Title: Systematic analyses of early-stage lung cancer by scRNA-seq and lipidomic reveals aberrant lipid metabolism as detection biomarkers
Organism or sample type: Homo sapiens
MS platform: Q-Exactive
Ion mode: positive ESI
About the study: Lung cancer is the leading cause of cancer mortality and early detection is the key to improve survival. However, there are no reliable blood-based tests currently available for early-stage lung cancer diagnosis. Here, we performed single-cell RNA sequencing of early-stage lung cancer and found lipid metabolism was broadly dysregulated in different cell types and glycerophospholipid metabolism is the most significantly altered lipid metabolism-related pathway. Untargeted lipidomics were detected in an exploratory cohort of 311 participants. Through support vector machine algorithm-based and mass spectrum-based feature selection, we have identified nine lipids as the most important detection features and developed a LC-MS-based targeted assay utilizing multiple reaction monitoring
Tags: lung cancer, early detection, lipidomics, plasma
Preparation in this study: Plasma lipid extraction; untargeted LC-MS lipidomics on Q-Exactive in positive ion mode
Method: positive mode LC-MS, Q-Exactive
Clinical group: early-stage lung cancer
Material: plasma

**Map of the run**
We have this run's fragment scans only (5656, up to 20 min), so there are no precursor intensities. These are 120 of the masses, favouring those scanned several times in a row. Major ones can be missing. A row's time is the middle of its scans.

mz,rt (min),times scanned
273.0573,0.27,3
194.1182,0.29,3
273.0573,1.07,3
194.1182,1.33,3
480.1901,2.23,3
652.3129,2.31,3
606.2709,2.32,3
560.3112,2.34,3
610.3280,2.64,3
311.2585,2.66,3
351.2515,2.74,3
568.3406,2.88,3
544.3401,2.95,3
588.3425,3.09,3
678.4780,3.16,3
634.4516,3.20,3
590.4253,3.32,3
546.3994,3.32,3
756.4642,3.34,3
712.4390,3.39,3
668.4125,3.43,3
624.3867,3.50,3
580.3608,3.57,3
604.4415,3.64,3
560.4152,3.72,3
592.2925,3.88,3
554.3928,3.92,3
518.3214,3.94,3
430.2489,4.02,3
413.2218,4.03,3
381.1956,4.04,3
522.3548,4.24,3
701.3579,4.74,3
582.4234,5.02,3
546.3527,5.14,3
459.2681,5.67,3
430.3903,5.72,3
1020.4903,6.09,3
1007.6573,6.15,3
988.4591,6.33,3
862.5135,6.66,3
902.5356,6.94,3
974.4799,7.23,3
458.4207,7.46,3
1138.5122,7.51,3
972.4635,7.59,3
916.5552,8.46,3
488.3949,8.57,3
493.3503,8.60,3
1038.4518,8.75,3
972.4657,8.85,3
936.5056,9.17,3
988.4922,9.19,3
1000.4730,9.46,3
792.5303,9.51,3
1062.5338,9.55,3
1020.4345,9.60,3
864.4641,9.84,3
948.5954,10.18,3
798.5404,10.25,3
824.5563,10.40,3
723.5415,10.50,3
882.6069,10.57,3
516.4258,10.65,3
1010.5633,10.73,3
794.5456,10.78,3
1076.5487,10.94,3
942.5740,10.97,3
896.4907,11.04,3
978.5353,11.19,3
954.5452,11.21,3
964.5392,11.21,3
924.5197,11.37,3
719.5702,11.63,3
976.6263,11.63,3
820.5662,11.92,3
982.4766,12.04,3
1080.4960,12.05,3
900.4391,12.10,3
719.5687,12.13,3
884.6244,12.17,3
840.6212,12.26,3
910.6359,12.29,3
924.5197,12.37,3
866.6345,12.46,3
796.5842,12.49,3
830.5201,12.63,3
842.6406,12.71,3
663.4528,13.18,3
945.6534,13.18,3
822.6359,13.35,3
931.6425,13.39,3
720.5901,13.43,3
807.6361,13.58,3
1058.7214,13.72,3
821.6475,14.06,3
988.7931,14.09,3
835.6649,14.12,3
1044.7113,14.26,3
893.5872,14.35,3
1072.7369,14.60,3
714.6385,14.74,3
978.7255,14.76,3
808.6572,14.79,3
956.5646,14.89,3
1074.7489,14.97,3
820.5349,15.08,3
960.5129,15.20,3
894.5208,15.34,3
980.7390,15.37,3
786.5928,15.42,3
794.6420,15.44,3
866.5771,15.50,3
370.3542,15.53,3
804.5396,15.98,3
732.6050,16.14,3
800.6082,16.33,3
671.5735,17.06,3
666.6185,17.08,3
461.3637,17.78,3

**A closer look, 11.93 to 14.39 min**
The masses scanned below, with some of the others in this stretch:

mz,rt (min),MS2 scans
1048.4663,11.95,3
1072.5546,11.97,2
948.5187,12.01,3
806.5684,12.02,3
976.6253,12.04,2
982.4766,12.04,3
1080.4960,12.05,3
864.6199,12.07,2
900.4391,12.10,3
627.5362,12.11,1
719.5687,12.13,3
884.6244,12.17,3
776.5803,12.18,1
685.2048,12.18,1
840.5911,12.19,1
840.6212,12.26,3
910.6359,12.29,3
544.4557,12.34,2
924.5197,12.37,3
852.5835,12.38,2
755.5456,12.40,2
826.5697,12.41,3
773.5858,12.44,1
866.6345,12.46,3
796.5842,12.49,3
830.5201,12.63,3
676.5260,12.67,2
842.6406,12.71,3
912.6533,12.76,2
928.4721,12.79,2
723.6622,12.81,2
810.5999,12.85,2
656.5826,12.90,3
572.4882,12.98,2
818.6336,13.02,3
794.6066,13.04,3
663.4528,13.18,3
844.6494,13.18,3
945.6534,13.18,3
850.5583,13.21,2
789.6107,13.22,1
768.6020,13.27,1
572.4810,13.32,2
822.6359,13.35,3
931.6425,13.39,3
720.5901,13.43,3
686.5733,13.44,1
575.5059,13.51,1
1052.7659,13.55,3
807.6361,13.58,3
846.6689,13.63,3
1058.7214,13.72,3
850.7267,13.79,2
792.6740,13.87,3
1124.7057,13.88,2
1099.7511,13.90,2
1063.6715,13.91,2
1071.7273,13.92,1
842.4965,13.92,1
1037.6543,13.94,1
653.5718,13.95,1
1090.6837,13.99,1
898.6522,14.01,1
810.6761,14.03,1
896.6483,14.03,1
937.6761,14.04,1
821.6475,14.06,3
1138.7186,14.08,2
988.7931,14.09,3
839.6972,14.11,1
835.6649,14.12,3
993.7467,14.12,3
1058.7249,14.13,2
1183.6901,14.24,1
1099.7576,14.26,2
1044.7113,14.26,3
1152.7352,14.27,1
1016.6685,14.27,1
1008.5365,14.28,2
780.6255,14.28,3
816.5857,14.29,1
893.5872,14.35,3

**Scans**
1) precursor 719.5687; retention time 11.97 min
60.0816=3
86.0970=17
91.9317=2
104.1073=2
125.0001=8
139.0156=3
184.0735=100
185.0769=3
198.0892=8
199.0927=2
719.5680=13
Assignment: Ion C39H80N2O7P+, likely [M+H]+ of C39H79N2O7P; structure open.
Annotated peaks: 719.5680 = C39H80N2O7P+ (precursor) | 198.0892 = C6H17NO4P+ | 125.0001 = C2H6O4P+ | 86.0970 = C5H12N+

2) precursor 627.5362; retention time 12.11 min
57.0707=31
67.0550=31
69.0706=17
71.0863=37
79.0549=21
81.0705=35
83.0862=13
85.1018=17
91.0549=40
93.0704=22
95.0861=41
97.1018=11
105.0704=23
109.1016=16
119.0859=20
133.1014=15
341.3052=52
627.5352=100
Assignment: Ion formula probably C41H71O4+.
Annotated peaks: 627.5352 = C41H71O4+ (precursor) | 341.3052 = C21H41O3+ | 133.1014 = C10H13+ | 119.0859 = C9H11+ | 109.1016 = C8H13+ | 105.0704 = C8H9+ | 97.1018 = C7H13+ | 95.0861 = C7H11+ | 93.0704 = C7H9+ | 91.0549 = C7H7+ | 85.1018 = C6H13+ | 83.0862 = C6H11+ | 81.0705 = C6H9+ | 79.0549 = C6H7+ | 71.0863 = C5H11+ | 69.0706 = C5H9+ | 67.0550 = C5H7+ | 57.0707 = C4H9+

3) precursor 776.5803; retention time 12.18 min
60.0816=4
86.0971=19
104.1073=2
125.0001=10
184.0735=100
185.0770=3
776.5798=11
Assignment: Ion C42H83NO9P+, likely [M+H]+ of C42H82NO9P; structure open.
Annotated peaks: 776.5798 = C42H83NO9P+ (precursor) | 125.0001 = C2H6O4P+ | 86.0971 = C5H12N+

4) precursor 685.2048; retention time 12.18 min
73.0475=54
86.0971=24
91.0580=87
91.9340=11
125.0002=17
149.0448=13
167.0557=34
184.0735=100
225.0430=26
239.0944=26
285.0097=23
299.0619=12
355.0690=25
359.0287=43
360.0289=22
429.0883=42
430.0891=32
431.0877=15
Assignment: Reads as siloxane background ion.

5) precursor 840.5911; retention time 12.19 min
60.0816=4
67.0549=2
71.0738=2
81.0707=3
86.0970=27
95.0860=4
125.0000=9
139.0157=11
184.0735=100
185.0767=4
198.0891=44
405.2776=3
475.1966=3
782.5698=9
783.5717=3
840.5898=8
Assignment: Ion formula probably C50H83NO7P+. This ion alone may not settle the call.
Annotated peaks: 840.5898 = C50H83NO7P+ (precursor) | 198.0891 = C6H17NO4P+ | 139.0157 = C3H8O4P+ | 125.0000 = C2H6O4P+ | 86.0970 = C5H12N+ | 60.0816 = C3H10N+

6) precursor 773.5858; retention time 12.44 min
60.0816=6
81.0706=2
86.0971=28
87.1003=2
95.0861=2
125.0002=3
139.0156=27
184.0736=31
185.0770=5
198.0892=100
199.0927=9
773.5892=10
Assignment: Composition C43H83NO8P+; not identified further. What was isolated is the M+1 isotope of that ion.

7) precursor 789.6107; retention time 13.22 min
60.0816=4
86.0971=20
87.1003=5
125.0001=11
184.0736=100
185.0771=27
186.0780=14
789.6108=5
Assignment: Ion formula probably C43H86N2O8P+. This ion alone may not settle the call.
Annotated peaks: 789.6108 = C43H86N2O8P+ (precursor) | 186.0780 = C8H12NO4+ | 125.0001 = C2H6O4P+ | 86.0971 = C5H12N+ | 60.0816 = C3H10N+

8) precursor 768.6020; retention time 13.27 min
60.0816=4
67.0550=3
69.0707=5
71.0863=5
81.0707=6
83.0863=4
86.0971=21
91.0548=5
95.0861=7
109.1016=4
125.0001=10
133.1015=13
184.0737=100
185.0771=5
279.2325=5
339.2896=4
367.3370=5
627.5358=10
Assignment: Low-mass fragments fit 133.1015 C10H13+, 95.0861 C7H11+, 91.0548 C7H7+, 86.0971 C5H12N+, 81.0707 C6H9+.

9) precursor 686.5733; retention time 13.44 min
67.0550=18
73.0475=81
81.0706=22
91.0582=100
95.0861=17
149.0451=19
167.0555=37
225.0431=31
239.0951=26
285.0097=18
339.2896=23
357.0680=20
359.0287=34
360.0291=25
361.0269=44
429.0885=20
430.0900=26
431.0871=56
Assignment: Ion formula probably C43H76NO5+. A better scan would help confirm this. Much of the strong signal is not assigned to this ion.

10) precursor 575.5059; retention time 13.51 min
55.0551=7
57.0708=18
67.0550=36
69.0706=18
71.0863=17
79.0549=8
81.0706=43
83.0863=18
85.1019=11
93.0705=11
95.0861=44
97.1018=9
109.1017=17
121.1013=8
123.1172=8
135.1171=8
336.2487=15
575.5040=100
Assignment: Low-mass fragments fit 135.1171 C10H15+, 123.1172 C9H15+, 109.1017 C8H13+, 97.1018 C7H13+, 95.0861 C7H11+, 93.0705 C7H9+, 85.1019 C6H13+, 83.0863 C6H11+, 81.0706 C6H9+, 79.0549 C6H7+, 71.0863 C5H11+, 69.0706 C5H9+, 67.0550 C5H7+, 57.0708 C4H9+, 55.0551 C4H7+.

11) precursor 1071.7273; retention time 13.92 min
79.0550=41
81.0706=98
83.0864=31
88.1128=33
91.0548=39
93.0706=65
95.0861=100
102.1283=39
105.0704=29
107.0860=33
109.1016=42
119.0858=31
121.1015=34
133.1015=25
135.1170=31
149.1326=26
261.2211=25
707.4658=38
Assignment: Low-mass fragments fit 133.1015 C10H13+, 121.1015 C9H13+, 119.0858 C9H11+, 109.1016 C8H13+, 107.0860 C8H11+, 105.0704 C8H9+, 102.1283 C6H16N+, 95.0861 C7H11+, 93.0706 C7H9+, 91.0548 C7H7+, 88.1128 C5H14N+, 83.0864 C6H11+, 81.0706 C6H9+, 79.0550 C6H7+. Often a marker: 91.0548 (benzyl or tropylium); isomers are possible.

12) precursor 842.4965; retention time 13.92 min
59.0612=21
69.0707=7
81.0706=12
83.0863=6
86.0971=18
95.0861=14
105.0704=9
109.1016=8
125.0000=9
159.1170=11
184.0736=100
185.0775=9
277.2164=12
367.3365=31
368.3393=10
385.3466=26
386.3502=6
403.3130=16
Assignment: Low-mass fragments fit 109.1016 C8H13+, 105.0704 C8H9+, 95.0861 C7H11+, 86.0971 C5H12N+, 83.0863 C6H11+, 81.0706 C6H9+, 69.0707 C5H9+, 59.0612 C2H7N2+.

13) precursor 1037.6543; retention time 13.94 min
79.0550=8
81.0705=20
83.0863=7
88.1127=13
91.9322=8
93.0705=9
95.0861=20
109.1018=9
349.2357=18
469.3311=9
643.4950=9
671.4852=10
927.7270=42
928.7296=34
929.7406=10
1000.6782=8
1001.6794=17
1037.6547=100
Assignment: Losses from the precursor: HCl to 1001.6794. Low-mass fragments fit 109.1018 C8H13+, 95.0861 C7H11+, 93.0705 C7H9+, 88.1127 C5H14N+, 83.0863 C6H11+, 81.0705 C6H9+, 79.0550 C6H7+.

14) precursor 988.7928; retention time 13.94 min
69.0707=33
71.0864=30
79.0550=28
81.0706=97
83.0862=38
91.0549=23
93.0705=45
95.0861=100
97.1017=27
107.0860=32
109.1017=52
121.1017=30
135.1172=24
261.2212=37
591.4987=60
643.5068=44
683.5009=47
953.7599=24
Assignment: Losses from the precursor: H2O + NH3 to 953.7599. Low-mass fragments fit 135.1172 C10H15+, 121.1017 C9H13+, 109.1017 C8H13+, 107.0860 C8H11+, 97.1017 C7H13+, 95.0861 C7H11+, 93.0705 C7H9+, 91.0549 C7H7+, 83.0862 C6H11+, 81.0706 C6H9+, 79.0550 C6H7+, 71.0864 C5H11+, 69.0707 C5H9+. Often a marker: 91.0549 (benzyl or tropylium); isomers are possible.

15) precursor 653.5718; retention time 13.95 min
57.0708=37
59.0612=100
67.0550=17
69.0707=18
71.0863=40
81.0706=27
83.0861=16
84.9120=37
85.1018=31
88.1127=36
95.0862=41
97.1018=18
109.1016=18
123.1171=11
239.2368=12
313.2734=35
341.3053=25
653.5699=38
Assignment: Ion formula probably C40H77O6+.
Annotated peaks: 653.5699 = C40H77O6+ (precursor) | 341.3053 = C21H41O3+ | 313.2734 = C19H37O3+ | 239.2368 = C16H31O+ | 123.1171 = C9H15+ | 109.1016 = C8H13+ | 97.1018 = C7H13+ | 95.0862 = C7H11+ | 85.1018 = C6H13+ | 83.0861 = C6H11+ | 81.0706 = C6H9+ | 71.0863 = C5H11+ | 69.0707 = C5H9+ | 67.0550 = C5H7+ | 57.0708 = C4H9+

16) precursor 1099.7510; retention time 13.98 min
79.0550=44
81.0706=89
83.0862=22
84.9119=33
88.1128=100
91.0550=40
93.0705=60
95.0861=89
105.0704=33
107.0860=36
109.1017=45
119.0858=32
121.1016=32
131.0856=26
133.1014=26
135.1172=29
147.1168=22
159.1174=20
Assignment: Low-mass fragments fit 159.1174 C12H15+, 135.1172 C10H15+, 133.1014 C10H13+, 121.1016 C9H13+, 119.0858 C9H11+, 109.1017 C8H13+, 107.0860 C8H11+, 105.0704 C8H9+, 95.0861 C7H11+, 93.0705 C7H9+, 91.0550 C7H7+, 88.1128 C5H14N+, 83.0862 C6H11+, 81.0706 C6H9+, 79.0550 C6H7+. Often a marker: 91.0550 (benzyl or tropylium); isomers are possible.

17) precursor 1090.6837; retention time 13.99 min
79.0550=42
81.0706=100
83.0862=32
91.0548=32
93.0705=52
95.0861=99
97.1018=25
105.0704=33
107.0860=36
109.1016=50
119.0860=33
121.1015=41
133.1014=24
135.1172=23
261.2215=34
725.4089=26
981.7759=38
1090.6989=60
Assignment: Low-mass fragments fit 135.1172 C10H15+, 121.1015 C9H13+, 119.0860 C9H11+, 109.1016 C8H13+, 107.0860 C8H11+, 105.0704 C8H9+, 97.1018 C7H13+, 95.0861 C7H11+, 93.0705 C7H9+, 91.0548 C7H7+, 83.0862 C6H11+, 81.0706 C6H9+, 79.0550 C6H7+. Often a marker: 91.0548 (benzyl or tropylium); isomers are possible.

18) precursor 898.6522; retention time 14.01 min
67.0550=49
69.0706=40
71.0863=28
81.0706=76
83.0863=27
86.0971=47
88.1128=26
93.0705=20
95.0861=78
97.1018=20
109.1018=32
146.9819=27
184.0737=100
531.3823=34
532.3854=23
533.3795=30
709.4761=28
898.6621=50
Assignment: Low-mass fragments fit 109.1018 C8H13+, 97.1018 C7H13+, 95.0861 C7H11+, 93.0705 C7H9+, 88.1128 C5H14N+, 86.0971 C5H12N+, 83.0863 C6H11+, 81.0706 C6H9+, 71.0863 C5H11+, 69.0706 C5H9+, 67.0550 C5H7+.

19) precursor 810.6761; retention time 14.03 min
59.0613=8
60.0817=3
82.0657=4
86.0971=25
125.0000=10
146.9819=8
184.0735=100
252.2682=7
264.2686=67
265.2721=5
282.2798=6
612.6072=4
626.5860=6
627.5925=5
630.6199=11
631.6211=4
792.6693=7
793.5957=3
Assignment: Losses from the precursor: C6H12O6 to 630.6199. Low-mass fragments fit 86.0971 C5H12N+, 59.0613 C2H7N2+.

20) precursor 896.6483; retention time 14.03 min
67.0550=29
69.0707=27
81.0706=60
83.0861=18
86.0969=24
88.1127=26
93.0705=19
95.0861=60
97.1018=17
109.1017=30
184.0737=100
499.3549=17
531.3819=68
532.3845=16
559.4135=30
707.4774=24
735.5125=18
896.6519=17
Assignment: Ion formula probably C52H92NNaO7P+. This ion alone may not settle the call.
Annotated peaks: 896.6519 = C52H92NNaO7P+ (precursor) | 735.5125 = C44H73NaO5P+ | 707.4774 = C42H69NaO5P+ | 109.1017 = C8H13+ | 97.1018 = C7H13+ | 95.0861 = C7H11+ | 93.0705 = C7H9+ | 88.1127 = C5H14N+ | 86.0969 = C5H12N+ | 83.0861 = C6H11+ | 81.0706 = C6H9+ | 69.0707 = C5H9+ | 67.0550 = C5H7+

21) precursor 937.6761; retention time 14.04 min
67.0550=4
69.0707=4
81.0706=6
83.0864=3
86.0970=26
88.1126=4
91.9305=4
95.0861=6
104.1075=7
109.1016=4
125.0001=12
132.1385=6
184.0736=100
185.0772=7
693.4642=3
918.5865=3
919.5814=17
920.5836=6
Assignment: Low-mass fragments fit 132.1385 C7H18NO+, 104.1075 C5H14NO+, 95.0861 C7H11+, 86.0970 C5H12N+, 81.0706 C6H9+.

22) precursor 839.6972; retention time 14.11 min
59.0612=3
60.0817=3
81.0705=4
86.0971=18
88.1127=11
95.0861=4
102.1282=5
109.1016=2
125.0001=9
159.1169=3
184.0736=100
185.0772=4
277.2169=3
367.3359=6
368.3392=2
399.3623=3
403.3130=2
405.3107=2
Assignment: sphingomyelin; SM 44:3;O2; C49H95N2O6P; [M+H]+. Sum composition; the individual chains are not resolved.
Annotated peaks: 125.0001 = C2H6O4P+ | 102.1282 = C6H16N+ | 88.1127 = C5H14N+ | 86.0971 = C5H12N+

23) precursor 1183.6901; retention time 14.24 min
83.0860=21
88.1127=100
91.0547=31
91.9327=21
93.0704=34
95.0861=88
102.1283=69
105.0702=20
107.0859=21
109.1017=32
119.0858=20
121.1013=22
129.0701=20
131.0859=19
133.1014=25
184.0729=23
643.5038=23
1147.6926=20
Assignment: Low-mass fragments fit 133.1014 C10H13+, 131.0859 C10H11+, 129.0701 C10H9+, 121.1013 C9H13+, 119.0858 C9H11+, 109.1017 C8H13+, 107.0859 C8H11+, 105.0702 C8H9+, 102.1283 C6H16N+, 95.0861 C7H11+, 93.0704 C7H9+, 91.0547 C7H7+, 88.1127 C5H14N+, 83.0860 C6H11+. Often a marker: 91.0547 (benzyl or tropylium); isomers are possible.

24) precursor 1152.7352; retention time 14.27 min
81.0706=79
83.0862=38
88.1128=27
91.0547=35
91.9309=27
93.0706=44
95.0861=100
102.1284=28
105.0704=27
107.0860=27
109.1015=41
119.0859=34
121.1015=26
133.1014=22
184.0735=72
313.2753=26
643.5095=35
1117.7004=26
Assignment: Losses from the precursor: H2O + NH3 to 1117.7004. Low-mass fragments fit 121.1015 C9H13+, 119.0859 C9H11+, 109.1015 C8H13+, 107.0860 C8H11+, 105.0704 C8H9+, 102.1284 C6H16N+, 95.0861 C7H11+, 93.0706 C7H9+, 91.0547 C7H7+, 88.1128 C5H14N+, 83.0862 C6H11+, 81.0706 C6H9+. Often a marker: 91.0547 (benzyl or tropylium); isomers are possible.

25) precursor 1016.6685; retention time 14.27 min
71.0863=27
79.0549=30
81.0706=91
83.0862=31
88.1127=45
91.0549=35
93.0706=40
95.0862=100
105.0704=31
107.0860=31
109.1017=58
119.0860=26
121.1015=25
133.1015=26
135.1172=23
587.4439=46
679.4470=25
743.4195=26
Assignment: Low-mass fragments fit 135.1172 C10H15+, 133.1015 C10H13+, 121.1015 C9H13+, 119.0860 C9H11+, 109.1017 C8H13+, 107.0860 C8H11+, 105.0704 C8H9+, 95.0862 C7H11+, 93.0706 C7H9+, 91.0549 C7H7+, 88.1127 C5H14N+, 83.0862 C6H11+, 81.0706 C6H9+, 79.0549 C6H7+, 71.0863 C5H11+. Often a marker: 91.0549 (benzyl or tropylium); isomers are possible.

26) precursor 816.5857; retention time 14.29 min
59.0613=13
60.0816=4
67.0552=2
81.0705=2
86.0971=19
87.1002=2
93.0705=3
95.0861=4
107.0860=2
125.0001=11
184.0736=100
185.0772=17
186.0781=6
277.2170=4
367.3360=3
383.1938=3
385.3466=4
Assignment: Level 3: PC O-40:8 | C48H82NO7P | [M+H]+. Sum composition; the individual chains are not resolved.
Annotated peaks: 277.2170 = C18H29O2+ | 125.0001 = C2H6O4P+ | 95.0861 = C7H11+ | 86.0971 = C5H12N+ | 60.0816 = C3H10N+

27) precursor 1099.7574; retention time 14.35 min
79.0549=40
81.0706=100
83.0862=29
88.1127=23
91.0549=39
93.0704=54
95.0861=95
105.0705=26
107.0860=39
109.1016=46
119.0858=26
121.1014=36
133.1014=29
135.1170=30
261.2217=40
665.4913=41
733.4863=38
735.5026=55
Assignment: Low-mass fragments fit 121.1014 C9H13+, 119.0858 C9H11+, 109.1016 C8H13+, 107.0860 C8H11+, 105.0705 C8H9+, 95.0861 C7H11+, 93.0704 C7H9+, 91.0549 C7H7+, 88.1127 C5H14N+, 83.0862 C6H11+, 81.0706 C6H9+, 79.0549 C6H7+. Often a marker: 91.0549 (benzyl or tropylium); isomers are possible.

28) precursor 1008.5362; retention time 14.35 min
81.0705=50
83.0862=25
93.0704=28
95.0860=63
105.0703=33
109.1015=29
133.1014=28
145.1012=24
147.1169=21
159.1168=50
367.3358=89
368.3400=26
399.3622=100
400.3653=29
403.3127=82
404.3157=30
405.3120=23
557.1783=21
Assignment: Low-mass fragments fit 133.1014 C10H13+, 109.1015 C8H13+, 105.0703 C8H9+, 95.0860 C7H11+, 93.0704 C7H9+, 83.0862 C6H11+, 81.0705 C6H9+.

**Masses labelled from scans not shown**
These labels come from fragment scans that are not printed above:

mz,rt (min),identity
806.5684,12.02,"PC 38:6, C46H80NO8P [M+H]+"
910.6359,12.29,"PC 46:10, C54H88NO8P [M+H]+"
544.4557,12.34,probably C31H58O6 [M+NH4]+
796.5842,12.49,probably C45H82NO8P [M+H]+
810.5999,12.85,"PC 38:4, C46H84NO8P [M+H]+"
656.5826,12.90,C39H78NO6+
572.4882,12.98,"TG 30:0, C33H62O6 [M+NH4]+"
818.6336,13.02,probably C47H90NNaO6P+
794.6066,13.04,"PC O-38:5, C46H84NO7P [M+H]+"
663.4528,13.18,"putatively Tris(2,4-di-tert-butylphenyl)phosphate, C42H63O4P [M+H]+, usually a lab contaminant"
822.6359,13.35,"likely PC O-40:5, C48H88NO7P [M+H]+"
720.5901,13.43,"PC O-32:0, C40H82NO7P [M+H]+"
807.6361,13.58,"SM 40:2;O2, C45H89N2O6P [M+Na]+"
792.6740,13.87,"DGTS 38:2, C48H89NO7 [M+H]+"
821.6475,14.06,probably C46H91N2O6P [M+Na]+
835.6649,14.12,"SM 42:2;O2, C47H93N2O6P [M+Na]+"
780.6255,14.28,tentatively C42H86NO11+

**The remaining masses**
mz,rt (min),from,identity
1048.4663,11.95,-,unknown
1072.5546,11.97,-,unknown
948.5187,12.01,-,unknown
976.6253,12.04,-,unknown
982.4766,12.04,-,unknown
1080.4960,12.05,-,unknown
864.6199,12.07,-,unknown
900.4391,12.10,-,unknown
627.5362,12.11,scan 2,tentatively C41H71O4+
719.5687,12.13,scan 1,probably C39H79N2O7P [M+H]+
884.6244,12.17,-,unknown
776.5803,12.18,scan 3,probably C42H82NO9P [M+H]+
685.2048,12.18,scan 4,probably a siloxane background ion
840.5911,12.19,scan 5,tentatively C50H83NO7P+
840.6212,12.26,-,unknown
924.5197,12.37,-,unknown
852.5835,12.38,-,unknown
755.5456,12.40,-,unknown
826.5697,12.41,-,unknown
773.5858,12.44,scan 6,perhaps an isotope peak of C43H83NO8P+
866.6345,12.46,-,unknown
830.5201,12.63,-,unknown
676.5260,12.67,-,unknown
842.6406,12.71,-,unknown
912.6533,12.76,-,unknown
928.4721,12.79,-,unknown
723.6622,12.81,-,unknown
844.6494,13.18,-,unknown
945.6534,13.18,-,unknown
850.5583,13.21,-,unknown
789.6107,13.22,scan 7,tentatively C43H86N2O8P+
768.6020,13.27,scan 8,unknown
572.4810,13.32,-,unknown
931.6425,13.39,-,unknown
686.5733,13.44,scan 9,tentatively C43H76NO5+ (the spectrum may be mixed)
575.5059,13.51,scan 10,unknown
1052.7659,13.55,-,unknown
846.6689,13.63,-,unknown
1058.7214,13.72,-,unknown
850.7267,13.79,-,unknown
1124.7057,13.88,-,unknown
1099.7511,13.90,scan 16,unknown
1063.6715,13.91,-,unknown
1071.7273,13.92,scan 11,unknown
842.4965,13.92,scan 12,unknown
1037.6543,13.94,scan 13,unknown
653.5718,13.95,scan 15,tentatively C40H77O6+
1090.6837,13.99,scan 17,unknown
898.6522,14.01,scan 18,unknown
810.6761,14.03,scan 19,unknown
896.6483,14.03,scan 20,tentatively C52H92NNaO7P+
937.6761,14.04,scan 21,unknown
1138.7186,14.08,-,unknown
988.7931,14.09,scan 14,unknown
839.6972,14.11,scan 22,"SM 44:3;O2, C49H95N2O6P [M+H]+"
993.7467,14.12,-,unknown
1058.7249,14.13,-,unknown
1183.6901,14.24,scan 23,unknown
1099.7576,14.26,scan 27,unknown
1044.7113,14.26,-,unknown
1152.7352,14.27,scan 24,unknown
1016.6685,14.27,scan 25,unknown
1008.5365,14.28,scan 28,unknown
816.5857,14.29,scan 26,"PC O-40:8, C48H82NO7P [M+H]+"
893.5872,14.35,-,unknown